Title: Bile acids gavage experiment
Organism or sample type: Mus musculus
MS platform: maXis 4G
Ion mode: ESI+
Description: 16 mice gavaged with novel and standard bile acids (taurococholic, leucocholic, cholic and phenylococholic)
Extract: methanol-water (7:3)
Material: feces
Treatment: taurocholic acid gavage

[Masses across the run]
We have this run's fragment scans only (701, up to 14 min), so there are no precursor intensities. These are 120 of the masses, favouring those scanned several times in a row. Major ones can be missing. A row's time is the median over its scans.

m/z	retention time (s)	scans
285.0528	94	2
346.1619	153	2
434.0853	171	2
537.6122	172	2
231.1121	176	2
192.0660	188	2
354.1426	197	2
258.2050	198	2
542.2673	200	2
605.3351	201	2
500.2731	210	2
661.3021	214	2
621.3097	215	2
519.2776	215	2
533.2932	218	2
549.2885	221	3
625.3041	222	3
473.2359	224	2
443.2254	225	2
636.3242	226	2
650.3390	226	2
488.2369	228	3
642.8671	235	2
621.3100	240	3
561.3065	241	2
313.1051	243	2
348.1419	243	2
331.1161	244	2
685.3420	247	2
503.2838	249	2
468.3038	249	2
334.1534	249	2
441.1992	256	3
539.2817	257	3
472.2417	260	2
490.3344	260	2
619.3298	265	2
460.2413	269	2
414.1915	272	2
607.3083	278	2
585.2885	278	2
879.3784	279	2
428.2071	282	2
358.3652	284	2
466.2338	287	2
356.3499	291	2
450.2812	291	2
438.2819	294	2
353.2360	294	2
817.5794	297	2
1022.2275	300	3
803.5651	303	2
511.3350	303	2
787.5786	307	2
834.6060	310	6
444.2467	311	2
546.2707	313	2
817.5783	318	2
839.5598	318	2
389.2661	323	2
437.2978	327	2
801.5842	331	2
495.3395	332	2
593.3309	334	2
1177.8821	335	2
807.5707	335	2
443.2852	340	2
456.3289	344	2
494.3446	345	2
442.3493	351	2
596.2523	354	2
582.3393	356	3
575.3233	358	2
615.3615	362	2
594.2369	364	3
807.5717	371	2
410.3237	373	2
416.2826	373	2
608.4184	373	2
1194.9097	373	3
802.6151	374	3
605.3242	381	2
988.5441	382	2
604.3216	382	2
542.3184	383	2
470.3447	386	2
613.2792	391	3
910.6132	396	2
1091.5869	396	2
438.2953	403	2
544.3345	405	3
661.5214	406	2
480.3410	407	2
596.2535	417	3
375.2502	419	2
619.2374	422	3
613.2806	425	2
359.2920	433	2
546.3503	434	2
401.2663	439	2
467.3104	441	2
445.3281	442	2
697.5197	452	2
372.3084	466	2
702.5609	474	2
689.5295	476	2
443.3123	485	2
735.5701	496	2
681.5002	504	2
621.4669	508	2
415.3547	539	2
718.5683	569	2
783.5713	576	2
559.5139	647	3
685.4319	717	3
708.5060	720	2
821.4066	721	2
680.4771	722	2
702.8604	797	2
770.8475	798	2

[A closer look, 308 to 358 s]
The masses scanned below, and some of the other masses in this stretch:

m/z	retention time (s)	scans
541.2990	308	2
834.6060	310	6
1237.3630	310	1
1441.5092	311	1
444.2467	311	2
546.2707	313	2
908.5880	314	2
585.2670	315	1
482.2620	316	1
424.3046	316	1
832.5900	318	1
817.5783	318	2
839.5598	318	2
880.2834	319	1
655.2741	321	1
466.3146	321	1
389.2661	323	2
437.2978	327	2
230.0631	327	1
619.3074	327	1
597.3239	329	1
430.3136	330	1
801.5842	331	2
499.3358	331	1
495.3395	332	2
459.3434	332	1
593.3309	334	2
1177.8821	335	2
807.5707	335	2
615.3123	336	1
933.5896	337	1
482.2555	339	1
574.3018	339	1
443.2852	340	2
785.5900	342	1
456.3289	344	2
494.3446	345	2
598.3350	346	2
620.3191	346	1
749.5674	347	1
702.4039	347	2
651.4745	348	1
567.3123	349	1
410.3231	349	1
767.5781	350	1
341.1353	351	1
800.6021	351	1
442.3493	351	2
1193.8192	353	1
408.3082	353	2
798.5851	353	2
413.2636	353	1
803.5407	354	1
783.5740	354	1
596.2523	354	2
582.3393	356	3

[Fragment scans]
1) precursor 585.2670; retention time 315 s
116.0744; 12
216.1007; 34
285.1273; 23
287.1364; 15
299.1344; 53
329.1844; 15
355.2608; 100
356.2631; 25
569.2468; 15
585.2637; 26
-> Best ion formula, uncertain: C33H37N4O6+.

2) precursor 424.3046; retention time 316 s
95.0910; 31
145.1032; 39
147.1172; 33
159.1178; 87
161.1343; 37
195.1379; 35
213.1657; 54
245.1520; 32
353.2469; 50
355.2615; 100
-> Best ion formula, uncertain: C24H42NO5+.

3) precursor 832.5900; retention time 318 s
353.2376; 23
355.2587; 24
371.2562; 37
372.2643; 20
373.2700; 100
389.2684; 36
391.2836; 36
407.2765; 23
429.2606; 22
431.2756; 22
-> Best ion formula, uncertain: C48H82NO10+.
Fragment ions:
431.2756 C33H35+
429.2606 C33H33+
407.2765 C31H35+
391.2836 C24H39O4+
389.2684 C24H37O4+
372.2643 C24H36O3+•
371.2562 C24H35O3+
353.2376 C23H31NO2+•

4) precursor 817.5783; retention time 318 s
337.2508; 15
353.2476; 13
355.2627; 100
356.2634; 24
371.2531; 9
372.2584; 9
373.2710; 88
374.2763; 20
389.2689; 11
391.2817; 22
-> Ion formula C48H81O10+; adduct and structure open.

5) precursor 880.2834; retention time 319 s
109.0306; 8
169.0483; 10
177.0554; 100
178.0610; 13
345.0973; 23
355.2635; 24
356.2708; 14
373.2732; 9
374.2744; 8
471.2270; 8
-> Best ion formula, uncertain: C40H50NO21+. A better scan would help confirm this.
Candidates for C40H46O21 [M+NH4]+, with the chance of each:
COc1cc(C=CC(=O)OCC2OC(COC(C)=O)(OC3OC(COC(C)=O)C(OC(C)=O)C(O)C3OC(C)=O)C(OC(=O)C=Cc3ccc(O)c(OC)c3)C2O)ccc1O, p=6%
COc1cc(C=CC(=O)OCC2OC(COC(C)=O)(OC3OC(COC(C)=O)C(OC(C)=O)C(OC(C)=O)C3O)C(OC(=O)C=Cc3ccc(O)c(OC)c3)C2O)ccc1O, p=3%
COc1cc(C=CC(=O)OCC2OC(COC(C)=O)(OC3OC(COC(C)=O)C(O)C(OC(C)=O)C3OC(C)=O)C(OC(=O)C=Cc3ccc(O)c(OC)c3)C2O)ccc1O, p=3%
not listed, p=88%
Fragment ions:
373.2732 C24H37O3+
356.2708 C24H36O2+•
355.2635 C24H35O2+
345.0973 C18H17O7+
177.0554 C10H9O3+

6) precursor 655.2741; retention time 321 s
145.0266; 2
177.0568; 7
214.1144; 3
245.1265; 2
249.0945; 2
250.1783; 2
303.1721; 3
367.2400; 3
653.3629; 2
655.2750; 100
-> Best ion formula, uncertain: C36H39N4O8+. A better scan would help confirm this.
Fragment ions:
655.2750 C36H39N4O8+ precursor
303.1721 C17H23N2O3+
177.0568 C13H7N+•

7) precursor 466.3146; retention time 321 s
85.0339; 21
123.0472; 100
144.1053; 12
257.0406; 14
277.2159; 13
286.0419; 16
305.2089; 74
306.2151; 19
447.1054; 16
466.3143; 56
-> Best ion formula, uncertain: C26H44NO6+. Much of the strong signal is not assigned to this ion.

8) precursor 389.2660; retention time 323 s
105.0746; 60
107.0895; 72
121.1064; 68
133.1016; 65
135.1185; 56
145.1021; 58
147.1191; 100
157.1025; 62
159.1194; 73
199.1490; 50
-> Ion formula C24H37O4+; adduct and structure open. A better scan would help confirm this. Much of the strong signal is not assigned to this ion.

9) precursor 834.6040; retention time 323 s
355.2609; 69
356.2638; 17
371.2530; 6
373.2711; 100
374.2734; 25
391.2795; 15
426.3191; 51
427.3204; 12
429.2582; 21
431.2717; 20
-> Ion formula C48H84NO10+; adduct and structure open.

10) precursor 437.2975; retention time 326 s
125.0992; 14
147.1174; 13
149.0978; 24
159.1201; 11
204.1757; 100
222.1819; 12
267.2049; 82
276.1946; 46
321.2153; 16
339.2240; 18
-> Best ion formula, uncertain: C24H41N2O5+. A better scan would help confirm this.

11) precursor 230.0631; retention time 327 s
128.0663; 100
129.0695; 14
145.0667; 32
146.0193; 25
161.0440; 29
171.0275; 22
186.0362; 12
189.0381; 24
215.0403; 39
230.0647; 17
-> Ion formula C13H12NOS+; adduct and structure open.

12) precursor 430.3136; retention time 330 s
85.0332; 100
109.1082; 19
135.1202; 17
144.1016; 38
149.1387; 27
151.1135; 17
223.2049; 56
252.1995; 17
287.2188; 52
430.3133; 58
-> Best ion formula, uncertain: C23H44NO6+. Much of the strong signal is not assigned to this ion.

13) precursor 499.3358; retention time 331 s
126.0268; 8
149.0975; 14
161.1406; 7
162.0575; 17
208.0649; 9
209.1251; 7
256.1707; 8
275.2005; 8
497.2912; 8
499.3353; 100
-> By mass alone: 161.1406 C6H17N4O+, 149.0975 C10H13O+.

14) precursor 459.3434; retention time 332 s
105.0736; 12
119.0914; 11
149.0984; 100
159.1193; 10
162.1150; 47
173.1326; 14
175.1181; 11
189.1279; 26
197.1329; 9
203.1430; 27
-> By mass alone: 173.1326 C13H17+.

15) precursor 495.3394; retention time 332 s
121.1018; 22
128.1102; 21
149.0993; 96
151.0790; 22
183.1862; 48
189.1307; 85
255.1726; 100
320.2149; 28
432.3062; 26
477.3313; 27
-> Best ion formula, uncertain: C27H47N2O6+. A better scan would help confirm this.

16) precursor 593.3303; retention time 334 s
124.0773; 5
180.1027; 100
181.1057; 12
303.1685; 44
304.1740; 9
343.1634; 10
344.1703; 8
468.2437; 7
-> [M+H]+ of C33H44N4O6; best candidate, uncertain: Urobilinogen, CCC1=C(C)C(Cc2[nH]c(Cc3[nH]c(CC4NC(=O)C(C)=C4CC)c(C)c3CCC(=O)O)c(CCC(=O)O)c2C)NC1=O. Likely class: Tetrapyrroles and derivatives.
Candidates for C33H44N4O6 [M+H]+, with the chance of each:
Urobilinogen, CCC1=C(C)C(Cc2[nH]c(Cc3[nH]c(CC4NC(=O)C(C)=C4CC)c(C)c3CCC(=O)O)c(CCC(=O)O)c2C)NC1=O, p=65%
CCC1=C(C)C(Cc2[nH]c(Cc3[nH]c(CC4NC(=O)C(CC)=C4C)c(C)c3CCC(=O)O)c(CCC(=O)O)c2C)NC1=O, p=6%
not listed, p=29%
Fragment ions:
180.1027 C10H14NO2+

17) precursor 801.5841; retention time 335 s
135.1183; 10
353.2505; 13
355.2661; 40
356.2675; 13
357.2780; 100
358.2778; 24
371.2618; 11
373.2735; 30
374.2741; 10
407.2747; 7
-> Best ion formula, uncertain: C48H81O9+. Likely class: Steroids and steroid derivatives.
Candidates for C48H80O9 [M+H]+, with the chance of each:
CC(CCC(=O)O)C1CCC(C)C2C(O)CC3CC(OC(=O)CCC(C)C4CCC5C6C(O)CC7CC(O)CCC7(C)C6CC(O)C45C)CCC3(C)C2CC(O)C1, p=18%
not listed, p=82%
Fragment ions:
407.2747 C31H35+
373.2735 C24H37O3+
357.2780 C24H37O2+
355.2661 C24H35O2+
353.2505 C24H33O2+
135.1183 C10H15+

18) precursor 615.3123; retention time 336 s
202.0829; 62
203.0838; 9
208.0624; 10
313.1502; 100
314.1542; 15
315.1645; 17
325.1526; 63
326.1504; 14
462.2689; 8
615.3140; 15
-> Elutes with scan 16, and the two masses fit one molecule, C33H44N4O6, as [M+H]+ there and [M+Na]+ here. [M+Na]+ of C33H44N4O6; best candidate, uncertain: Urobilinogen, CCC1=C(C)C(Cc2[nH]c(Cc3[nH]c(CC4NC(=O)C(C)=C4CC)c(C)c3CCC(=O)O)c(CCC(=O)O)c2C)NC1=O. Likely class: Tetrapyrroles and derivatives.
Candidates for C33H44N4O6 [M+Na]+, with the chance of each:
Urobilinogen, CCC1=C(C)C(Cc2[nH]c(Cc3[nH]c(CC4NC(=O)C(C)=C4CC)c(C)c3CCC(=O)O)c(CCC(=O)O)c2C)NC1=O, p=53%
CCC1=C(C)C(Cc2[nH]c(Cc3[nH]c(CC4NC(=O)C(CC)=C4C)c(C)c3CCC(=O)O)c(CCC(=O)O)c2C)NC1=O, p=16%
not listed, p=31%

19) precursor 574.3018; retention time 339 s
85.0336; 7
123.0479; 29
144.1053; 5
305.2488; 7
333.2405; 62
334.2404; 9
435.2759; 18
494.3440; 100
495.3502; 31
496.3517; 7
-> Tentative formulas, best first: C28H50NO7P2+ 0.09.

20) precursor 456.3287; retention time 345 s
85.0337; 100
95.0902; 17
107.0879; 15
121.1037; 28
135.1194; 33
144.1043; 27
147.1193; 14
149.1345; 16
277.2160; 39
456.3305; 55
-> Best ion formula, uncertain: C25H46NO6+. A better scan would help confirm this. Much of the strong signal is not assigned to this ion.

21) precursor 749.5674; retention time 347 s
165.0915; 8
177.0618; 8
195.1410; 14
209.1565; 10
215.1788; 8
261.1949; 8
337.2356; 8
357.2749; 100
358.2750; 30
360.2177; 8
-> Best ion formula, uncertain: C48H77O6+. A better scan would help confirm this. Much of the strong signal is not assigned to this ion.

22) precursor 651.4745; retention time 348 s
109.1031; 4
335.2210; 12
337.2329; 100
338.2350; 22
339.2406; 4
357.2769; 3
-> Best ion formula, uncertain: C36H68NaO8+. Another ion of the same compound would help confirm this.
Fragment ions:
337.2329 C18H34NaO4+

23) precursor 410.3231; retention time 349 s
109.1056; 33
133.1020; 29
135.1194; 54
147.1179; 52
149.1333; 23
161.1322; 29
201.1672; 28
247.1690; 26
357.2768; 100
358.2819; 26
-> Ion formula C24H44NO4+; adduct and structure open. Much of the strong signal is not assigned to this ion.

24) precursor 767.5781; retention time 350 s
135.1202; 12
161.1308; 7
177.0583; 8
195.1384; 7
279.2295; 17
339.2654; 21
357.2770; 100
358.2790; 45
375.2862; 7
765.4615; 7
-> Likely formula C48H78O7 ([M+H]+, ion C48H79O7+). Likely class: Steroids and steroid derivatives.
Fragment ions:
357.2770 C24H37O2+
195.1384 C12H19O2+

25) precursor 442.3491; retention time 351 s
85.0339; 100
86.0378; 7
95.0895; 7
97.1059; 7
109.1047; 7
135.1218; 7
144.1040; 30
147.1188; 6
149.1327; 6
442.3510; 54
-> Best ion formula, uncertain: C25H48NO5+. Much of the strong signal is not assigned to this ion.

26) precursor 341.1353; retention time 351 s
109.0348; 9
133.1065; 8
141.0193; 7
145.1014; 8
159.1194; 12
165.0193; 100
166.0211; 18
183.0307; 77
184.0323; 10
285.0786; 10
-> Ion formula C20H21O5+; adduct and structure open. A better scan would help confirm this.

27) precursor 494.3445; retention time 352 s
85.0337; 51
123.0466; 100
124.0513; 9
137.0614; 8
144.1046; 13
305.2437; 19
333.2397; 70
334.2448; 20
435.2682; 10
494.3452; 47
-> Best ion formula, uncertain: C28H48NO6+. A better scan would help confirm this. Much of the strong signal is not assigned to this ion.

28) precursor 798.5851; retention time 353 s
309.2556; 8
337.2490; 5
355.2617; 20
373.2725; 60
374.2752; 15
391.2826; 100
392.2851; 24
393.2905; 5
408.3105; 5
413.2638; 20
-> [2M+NH4]+ of C24H38O4; probably 12-Ketolithocholic acid, CC(CCC(=O)O)C1CCC2C3CCC4CC(O)CCC4(C)C3CC(=O)C12C or a near isomer. Likely class: Steroids and steroid derivatives. Another ion of the same compound would help confirm this.
Fragment ions:
408.3105 C24H42NO4+
391.2826 C24H39O4+
373.2725 C24H37O3+
355.2617 C24H35O2+

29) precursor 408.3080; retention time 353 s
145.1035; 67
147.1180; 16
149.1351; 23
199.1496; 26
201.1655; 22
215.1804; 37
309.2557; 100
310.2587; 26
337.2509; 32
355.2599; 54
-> Ion formula C24H42NO4+; adduct and structure open. A better scan would help confirm this.

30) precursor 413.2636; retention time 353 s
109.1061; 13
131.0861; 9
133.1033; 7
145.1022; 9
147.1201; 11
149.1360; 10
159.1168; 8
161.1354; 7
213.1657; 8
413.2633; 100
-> Likely formula C24H38O4 ([M+Na]+, ion C24H38NaO4+).

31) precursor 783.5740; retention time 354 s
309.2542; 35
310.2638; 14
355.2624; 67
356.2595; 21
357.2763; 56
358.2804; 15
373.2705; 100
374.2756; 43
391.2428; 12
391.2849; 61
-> Best ion formula, uncertain: C48H79O8+. This spectrum alone may not be enough to confirm it.

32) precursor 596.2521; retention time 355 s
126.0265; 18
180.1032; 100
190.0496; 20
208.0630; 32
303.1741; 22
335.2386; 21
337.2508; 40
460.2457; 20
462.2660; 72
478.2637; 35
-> [M+H]+ of C26H45NO10S2; a weak lead is 3-Sulfocholyltaurine, CC(CCC(=O)NCCS(=O)(=O)O)C1CCC2C3C(O)CC4CC(OS(=O)(=O)O)CCC4(C)C3CC(O)C12C or something close to it. Likely class: Steroids and steroid derivatives.
Candidates for C26H45NO10S2 [M+H]+, with the chance of each:
3-Sulfocholyltaurine, CC(CCC(=O)NCCS(=O)(=O)O)C1CCC2C3C(O)CC4CC(OS(=O)(=O)O)CCC4(C)C3CC(O)C12C, p=34%
CC(CCC(=O)NCCS(=O)(=O)O)C1CCC2C3C(OS(=O)(=O)O)CC4CC(O)CCC4(C)C3CC(O)C12C, p=6%
not listed, p=60%
Fragment ions:
337.2508 C24H33O+
303.1741 C22H23O+
208.0630 C7H14NO4S+
190.0496 C10H8NO3+
180.1032 C10H14NO2+

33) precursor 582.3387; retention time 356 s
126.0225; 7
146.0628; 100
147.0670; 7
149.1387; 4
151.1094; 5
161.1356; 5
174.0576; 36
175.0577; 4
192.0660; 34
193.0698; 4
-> Ion formula C34H48NO7+; adduct and structure open. A better scan would help confirm this. Much of the strong signal is not assigned to this ion.

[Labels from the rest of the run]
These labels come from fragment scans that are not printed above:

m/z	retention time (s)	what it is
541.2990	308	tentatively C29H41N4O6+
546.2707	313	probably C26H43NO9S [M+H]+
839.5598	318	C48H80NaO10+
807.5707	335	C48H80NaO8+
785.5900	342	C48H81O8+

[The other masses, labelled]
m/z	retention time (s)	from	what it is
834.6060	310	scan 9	probably C48H84NO10+
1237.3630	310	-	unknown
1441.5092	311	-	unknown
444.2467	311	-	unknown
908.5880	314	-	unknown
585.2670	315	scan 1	tentatively C33H37N4O6+
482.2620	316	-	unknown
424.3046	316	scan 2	tentatively C24H42NO5+
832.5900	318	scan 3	tentatively C48H82NO10+
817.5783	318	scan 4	probably C48H81O10+
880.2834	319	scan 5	tentatively C40H50NO21+
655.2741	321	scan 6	tentatively C36H39N4O8+
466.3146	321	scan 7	tentatively C26H44NO6+ (the spectrum may be mixed)
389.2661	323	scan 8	probably C24H37O4+ (the spectrum may be mixed)
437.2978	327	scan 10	tentatively C24H41N2O5+
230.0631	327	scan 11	probably C13H12NOS+
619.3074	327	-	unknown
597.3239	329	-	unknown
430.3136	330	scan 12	tentatively C23H44NO6+ (the spectrum may be mixed)
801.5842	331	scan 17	tentatively C48H81O9+
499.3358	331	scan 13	unknown
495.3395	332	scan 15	tentatively C27H47N2O6+
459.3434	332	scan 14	unknown
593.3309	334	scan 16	tentatively Urobilinogen, C33H44N4O6 [M+H]+
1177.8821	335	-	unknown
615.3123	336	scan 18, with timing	probably [M+Na]+ of the molecule that gives 593.3309 (tentatively Urobilinogen)
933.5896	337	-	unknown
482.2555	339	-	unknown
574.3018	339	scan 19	unknown
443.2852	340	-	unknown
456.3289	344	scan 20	tentatively C25H46NO6+ (the spectrum may be mixed)
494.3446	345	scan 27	tentatively C28H48NO6+ (the spectrum may be mixed)
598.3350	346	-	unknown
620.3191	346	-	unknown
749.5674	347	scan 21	tentatively C48H77O6+ (the spectrum may be mixed)
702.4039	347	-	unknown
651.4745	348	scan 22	tentatively C36H68NaO8+
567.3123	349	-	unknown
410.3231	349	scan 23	probably C24H44NO4+ (the spectrum may be mixed)
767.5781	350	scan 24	probably C48H78O7 [M+H]+
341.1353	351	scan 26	probably C20H21O5+
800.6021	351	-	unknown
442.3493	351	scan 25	tentatively C25H48NO5+ (the spectrum may be mixed)
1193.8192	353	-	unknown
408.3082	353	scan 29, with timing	probably [M+NH4]+ of the molecule that gives 413.2636 (C24H38O4)
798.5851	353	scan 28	likely 12-Ketolithocholic acid or an isomer, C24H38O4 [2M+NH4]+
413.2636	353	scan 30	probably C24H38O4 [M+Na]+
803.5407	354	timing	probably [2M+Na]+ of the molecule that gives 798.5851 (likely 12-Ketolithocholic acid or an isomer)
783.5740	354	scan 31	tentatively C48H79O8+
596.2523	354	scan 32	tentatively 3-Sulfocholyltaurine or an isomer, C26H45NO10S2 [M+H]+
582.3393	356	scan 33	probably C34H48NO7+ (the spectrum may be mixed)

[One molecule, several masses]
- At 334 s, 2 masses probably come from one molecule, tentatively Urobilinogen (C33H44N4O6): 593.3309 [M+H]+ and 615.3123 [M+Na]+.
- At 353 s, 2 masses probably come from one molecule, likely 12-Ketolithocholic acid or an isomer (C24H38O4): 798.5851 [2M+NH4]+ and 803.5407 [2M+Na]+.
- At 353 s, 2 masses probably come from one molecule, C24H38O4: 413.2636 [M+Na]+ and 408.3082 [M+NH4]+.